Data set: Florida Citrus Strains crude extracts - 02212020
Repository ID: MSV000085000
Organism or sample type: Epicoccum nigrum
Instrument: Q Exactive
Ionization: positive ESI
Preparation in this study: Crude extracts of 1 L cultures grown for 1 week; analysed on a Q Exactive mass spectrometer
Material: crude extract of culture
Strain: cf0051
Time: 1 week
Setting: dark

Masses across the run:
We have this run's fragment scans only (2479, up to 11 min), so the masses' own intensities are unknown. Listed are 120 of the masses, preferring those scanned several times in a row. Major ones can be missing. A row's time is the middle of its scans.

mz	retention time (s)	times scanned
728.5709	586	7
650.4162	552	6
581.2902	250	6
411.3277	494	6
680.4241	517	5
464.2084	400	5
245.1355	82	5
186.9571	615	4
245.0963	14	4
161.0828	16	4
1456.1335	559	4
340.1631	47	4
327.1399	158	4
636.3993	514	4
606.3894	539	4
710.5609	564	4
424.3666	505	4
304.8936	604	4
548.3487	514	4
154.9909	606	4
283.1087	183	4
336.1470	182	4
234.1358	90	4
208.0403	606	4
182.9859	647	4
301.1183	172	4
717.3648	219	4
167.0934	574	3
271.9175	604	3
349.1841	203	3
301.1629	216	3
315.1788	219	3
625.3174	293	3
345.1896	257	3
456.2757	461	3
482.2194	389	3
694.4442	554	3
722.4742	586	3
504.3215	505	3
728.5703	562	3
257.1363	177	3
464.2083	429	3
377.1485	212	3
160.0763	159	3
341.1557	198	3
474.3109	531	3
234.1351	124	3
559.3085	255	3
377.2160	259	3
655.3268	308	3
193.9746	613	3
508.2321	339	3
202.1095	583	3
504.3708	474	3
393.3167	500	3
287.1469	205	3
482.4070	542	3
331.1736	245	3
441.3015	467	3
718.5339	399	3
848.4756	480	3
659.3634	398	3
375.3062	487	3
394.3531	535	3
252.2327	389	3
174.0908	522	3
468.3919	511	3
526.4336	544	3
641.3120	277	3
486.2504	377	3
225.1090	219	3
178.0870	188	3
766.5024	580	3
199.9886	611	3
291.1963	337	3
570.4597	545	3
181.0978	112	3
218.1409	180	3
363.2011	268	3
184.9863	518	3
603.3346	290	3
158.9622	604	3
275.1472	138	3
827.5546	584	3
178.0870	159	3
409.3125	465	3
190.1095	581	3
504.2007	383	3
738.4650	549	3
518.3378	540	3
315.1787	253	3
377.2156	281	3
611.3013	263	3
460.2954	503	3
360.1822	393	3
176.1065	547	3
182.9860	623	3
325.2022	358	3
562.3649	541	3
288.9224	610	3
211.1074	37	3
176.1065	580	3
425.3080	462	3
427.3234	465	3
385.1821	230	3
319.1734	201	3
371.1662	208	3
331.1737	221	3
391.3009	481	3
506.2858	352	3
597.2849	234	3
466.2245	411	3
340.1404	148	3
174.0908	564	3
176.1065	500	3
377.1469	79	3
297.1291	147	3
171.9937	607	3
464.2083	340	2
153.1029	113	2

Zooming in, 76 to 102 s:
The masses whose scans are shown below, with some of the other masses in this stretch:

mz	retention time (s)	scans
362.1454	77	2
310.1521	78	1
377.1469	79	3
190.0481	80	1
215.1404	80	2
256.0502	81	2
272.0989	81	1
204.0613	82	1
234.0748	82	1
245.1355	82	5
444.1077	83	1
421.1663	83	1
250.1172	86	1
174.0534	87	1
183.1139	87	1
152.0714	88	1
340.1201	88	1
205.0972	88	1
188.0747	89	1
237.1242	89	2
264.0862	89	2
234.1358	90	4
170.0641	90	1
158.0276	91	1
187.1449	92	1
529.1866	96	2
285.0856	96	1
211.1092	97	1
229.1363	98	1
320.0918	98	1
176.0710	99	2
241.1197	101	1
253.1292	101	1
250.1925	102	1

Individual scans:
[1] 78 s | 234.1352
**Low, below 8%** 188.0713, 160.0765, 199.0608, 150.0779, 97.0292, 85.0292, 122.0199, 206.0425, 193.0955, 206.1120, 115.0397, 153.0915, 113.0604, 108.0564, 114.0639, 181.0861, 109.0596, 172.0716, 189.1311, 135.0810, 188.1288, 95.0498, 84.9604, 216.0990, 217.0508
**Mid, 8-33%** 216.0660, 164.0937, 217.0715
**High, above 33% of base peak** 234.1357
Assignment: Best ion formula, uncertain: C11H16N5O+. This scan alone may not settle the call.

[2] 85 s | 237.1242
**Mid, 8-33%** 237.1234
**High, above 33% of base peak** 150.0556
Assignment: Ion formula C12H17N2O3+; adduct and structure open. Estimated probability 1.00.
Peak formulas, by exact mass: 237.1234 precursor; 150.0556 C8H8NO2+ (loss of C4H9NO)

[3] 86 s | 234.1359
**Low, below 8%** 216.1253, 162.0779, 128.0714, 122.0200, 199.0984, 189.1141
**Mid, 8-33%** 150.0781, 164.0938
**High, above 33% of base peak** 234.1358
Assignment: Ion C11H16N5O+, likely [M+H]+ of C11H15N5O; structure open. Estimated probability 0.93. Class: Imidazopyrimidines.
Peak formulas, by exact mass: 234.1358 precursor; 216.1253 C11H14N5+ (loss of H2O); 199.0984 C11H11N4+ (loss of H2O + NH3); 189.1141 C10H13N4+ (loss of CH3NO); 164.0938 C7H10N5+ (loss of C4H6O); 162.0779 C7H8N5+ (loss of C4H8O); 150.0781 C6H8N5+ (loss of C5H8O)

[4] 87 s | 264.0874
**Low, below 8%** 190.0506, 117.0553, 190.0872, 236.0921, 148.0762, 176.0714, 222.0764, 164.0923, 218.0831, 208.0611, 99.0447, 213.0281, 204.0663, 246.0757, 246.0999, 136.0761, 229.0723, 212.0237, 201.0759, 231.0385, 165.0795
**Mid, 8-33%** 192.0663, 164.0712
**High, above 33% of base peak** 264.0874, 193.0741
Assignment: Level 4: C13H13NO5 | [M+H]+.
Peak formulas, by exact mass: 264.0874 precursor; 236.0921 C12H14NO4+ (loss of CO); 222.0764 C11H12NO4+ (loss of C2H2O); 218.0831 C12H12NO3+ (loss of CH2O2); 208.0611 C10H10NO4+ (loss of C3H4O); 204.0663 C11H10NO3+ (loss of C2H4O2); 193.0741 C10H11NO3+•; 192.0663 C10H10NO3+ (loss of C3H4O2); 190.0872 C11H12NO2+ (loss of C2H2O3); 190.0506 C10H8NO3+ (loss of C3H6O2); 176.0714 C10H10NO2+ (loss of C3H4O3); 164.0712 C9H10NO2+; 148.0762 C9H10NO+; 136.0761 C8H10NO+; 117.0553 C5H9O3+; 99.0447 C5H7O2+

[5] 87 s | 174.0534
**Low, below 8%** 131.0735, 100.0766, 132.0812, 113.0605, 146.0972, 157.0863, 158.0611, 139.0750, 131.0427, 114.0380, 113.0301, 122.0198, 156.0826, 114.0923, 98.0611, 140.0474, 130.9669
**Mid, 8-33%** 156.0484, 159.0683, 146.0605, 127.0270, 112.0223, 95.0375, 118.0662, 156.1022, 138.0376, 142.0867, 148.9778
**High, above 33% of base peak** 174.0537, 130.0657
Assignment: Best ion formula, uncertain: C8H9NNaO2+. This ion alone may not settle the call.

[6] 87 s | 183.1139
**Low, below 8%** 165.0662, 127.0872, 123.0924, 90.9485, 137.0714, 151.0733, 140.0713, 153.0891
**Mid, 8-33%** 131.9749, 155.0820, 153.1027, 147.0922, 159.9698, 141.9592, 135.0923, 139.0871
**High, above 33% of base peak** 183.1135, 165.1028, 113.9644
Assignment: Best ion formula, uncertain: C9H15N2O2+. This ion alone may not settle the call. Estimated probability 0.62.
Peak formulas, by exact mass: 183.1135 precursor; 165.1028 C9H13N2O+ (loss of H2O); 155.0820 C7H11N2O2+ (loss of C2H4); 153.1027 C8H13N2O+ (loss of CH2O); 147.0922 C9H11N2+ (loss of 2 H2O); 140.0713 C7H10NO2+ (loss of C2H5N); 139.0871 C7H11N2O+ (loss of C2H4O); 137.0714 C7H9N2O+ (loss of C2H6O); 135.0923 C8H11N2+ (loss of CH4O2); 127.0872 C6H11N2O+ (loss of C3H4O); 123.0924 C7H11N2+ (loss of C2H4O2)

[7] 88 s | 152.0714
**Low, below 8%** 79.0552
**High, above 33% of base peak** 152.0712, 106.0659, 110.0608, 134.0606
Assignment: [M+H]+ of C8H9NO2, probably Acetaminophen, CC(=O)Nc1ccc(O)cc1. Estimated probability 0.80.
Chance of each structure for C8H9NO2 [M+H]+: Acetaminophen, CC(=O)Nc1ccc(O)cc1, p=80%; something else, p=20%
Peak formulas, by exact mass: 152.0712 precursor; 134.0606 C8H8NO+ (loss of H2O); 110.0608 C6H8NO+ (loss of C2H2O); 106.0659 C7H8N+ (loss of CH2O2); 79.0552 C6H7+ (loss of C2H3NO2)

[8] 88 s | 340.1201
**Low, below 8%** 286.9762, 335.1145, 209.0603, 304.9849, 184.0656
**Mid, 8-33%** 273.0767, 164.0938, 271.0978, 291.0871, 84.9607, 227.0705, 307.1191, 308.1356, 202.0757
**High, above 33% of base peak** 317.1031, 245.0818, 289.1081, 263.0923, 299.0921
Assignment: Likely metal adduct ion. Estimated probability 0.75.

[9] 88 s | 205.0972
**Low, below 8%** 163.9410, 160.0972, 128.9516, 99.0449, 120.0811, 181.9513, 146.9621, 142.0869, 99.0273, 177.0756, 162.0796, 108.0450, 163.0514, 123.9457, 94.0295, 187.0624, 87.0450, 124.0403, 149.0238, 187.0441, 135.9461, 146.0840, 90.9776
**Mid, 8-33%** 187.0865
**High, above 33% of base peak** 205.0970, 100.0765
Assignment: Precursor loses H2O to 187.0865. Tentative formulas, best first: C11H13N2O2+ 0.76. Under C11H13N2O2+: peaks explained: 163.0514 C8H7N2O2+, 124.0403 C6H6NO2+, 120.0811 C8H10N+, 108.0450 C6H6NO+, 100.0765 C5H10NO+, 99.0449 C5H7O2+, 94.0295 C5H4NO+, 87.0450 C4H7O2+.

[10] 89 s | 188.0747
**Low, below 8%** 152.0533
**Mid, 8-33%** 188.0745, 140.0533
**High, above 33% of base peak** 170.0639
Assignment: Ion formula C8H14NO2S+; adduct and structure open. Estimated probability 1.00. Class: Azoles.
Peak formulas, by exact mass: 188.0745 precursor; 170.0639 C8H12NOS+ (loss of H2O); 152.0533 C8H10NS+ (loss of 2 H2O); 140.0533 C7H10NS+ (loss of CH4O2)

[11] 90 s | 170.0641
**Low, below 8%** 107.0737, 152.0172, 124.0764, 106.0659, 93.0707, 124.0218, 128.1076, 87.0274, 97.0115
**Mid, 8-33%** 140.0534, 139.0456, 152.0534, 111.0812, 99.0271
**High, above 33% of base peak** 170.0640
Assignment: Ion formula C8H12NOS+; adduct and structure open. Estimated probability 1.00.
Peak formulas, by exact mass: 170.0640 precursor; 152.0534 C8H10NS+ (loss of H2O); 140.0534 C7H10NS+ (loss of CH2O); 139.0456 C7H9NS+•; 124.0764 C7H10NO+ (loss of CH2S); 124.0218 C6H6NS+ (loss of C2H6O); 111.0812 C7H11O+ (loss of CHNS); 107.0737 C7H9N+•; 106.0659 C7H8N+ (loss of CH4OS); 99.0271 C5H7S+ (loss of C3H5NO); 97.0115 C5H5S+ (loss of C3H7NO); 93.0707 C7H9+ (loss of CH3NOS); 87.0274 C4H7S+ (loss of C4H5NO)

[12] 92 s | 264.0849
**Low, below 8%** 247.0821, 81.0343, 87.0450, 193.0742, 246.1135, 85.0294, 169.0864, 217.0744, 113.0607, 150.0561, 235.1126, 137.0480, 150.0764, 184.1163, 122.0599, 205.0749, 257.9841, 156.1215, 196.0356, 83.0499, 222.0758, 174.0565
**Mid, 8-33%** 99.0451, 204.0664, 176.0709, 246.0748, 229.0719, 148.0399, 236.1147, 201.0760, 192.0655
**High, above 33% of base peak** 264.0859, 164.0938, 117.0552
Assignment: Precursor loses H2O to 246.0748. By mass alone: 164.0938 C7H10N5+, 117.0552 C5H9O3+, 113.0607 C6H9O2+, 99.0451 C5H7O2+, 87.0450 C4H7O2+, 85.0294 C4H5O2+, 83.0499 C5H7O+, 81.0343 C5H5O+.

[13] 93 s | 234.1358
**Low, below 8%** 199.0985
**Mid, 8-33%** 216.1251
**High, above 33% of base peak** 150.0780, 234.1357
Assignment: Ion C11H16N5O+, likely [M+H]+ of C11H15N5O; structure open. Estimated probability 0.98. Class: Imidazopyrimidines.
Peak formulas, by exact mass: 234.1357 precursor; 216.1251 C11H14N5+ (loss of H2O); 199.0985 C11H11N4+ (loss of H2O + NH3); 150.0780 C6H8N5+ (loss of C5H8O)

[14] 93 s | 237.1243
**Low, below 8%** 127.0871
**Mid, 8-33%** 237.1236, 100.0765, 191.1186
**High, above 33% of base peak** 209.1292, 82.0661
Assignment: Ion formula C12H17N2O3+; adduct and structure open. Estimated probability 0.99.
Peak formulas, by exact mass: 237.1236 precursor; 209.1292 C11H17N2O2+ (loss of CO); 191.1186 C11H15N2O+ (loss of CH2O2); 127.0871 C6H11N2O+; 100.0765 C5H10NO+; 82.0661 C5H8N+

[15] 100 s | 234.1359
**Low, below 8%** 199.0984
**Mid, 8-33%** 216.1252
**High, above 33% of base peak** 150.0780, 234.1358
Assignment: Ion C11H16N5O+, likely [M+H]+ of C11H15N5O; structure open. Estimated probability 0.98. Class: Imidazopyrimidines.
Peak formulas, by exact mass: 234.1358 precursor; 216.1252 C11H14N5+ (loss of H2O); 199.0984 C11H11N4+ (loss of H2O + NH3); 150.0780 C6H8N5+ (loss of C5H8O)

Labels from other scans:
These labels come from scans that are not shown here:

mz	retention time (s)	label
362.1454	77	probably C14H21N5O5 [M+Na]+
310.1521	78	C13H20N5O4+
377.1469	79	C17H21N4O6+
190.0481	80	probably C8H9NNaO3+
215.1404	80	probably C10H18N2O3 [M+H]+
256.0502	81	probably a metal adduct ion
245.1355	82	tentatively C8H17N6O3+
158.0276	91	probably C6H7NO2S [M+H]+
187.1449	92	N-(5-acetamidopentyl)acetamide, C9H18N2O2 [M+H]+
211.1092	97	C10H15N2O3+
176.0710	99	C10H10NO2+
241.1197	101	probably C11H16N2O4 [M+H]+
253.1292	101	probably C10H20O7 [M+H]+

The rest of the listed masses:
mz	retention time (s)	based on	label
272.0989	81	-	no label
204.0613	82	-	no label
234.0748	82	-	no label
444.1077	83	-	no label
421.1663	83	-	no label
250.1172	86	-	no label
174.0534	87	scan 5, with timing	probably [M+Na]+ of the molecule that gives 152.0714 (likely Acetaminophen)
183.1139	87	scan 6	tentatively C9H15N2O2+
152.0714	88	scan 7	likely Acetaminophen, C8H9NO2 [M+H]+
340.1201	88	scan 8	probably a metal adduct ion
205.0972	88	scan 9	no label
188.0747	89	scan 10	C8H14NO2S+
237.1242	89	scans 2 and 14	C12H17N2O3+
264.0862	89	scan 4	probably C13H13NO5 [M+H]+
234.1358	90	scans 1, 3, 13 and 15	probably C11H15N5O [M+H]+
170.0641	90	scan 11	C8H12NOS+
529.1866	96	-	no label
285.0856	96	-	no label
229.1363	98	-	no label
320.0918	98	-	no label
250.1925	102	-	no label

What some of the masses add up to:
- At 88 s, 2 masses probably come from one molecule, likely Acetaminophen (C8H9NO2): 152.0714 [M+H]+ and 174.0534 [M+Na]+.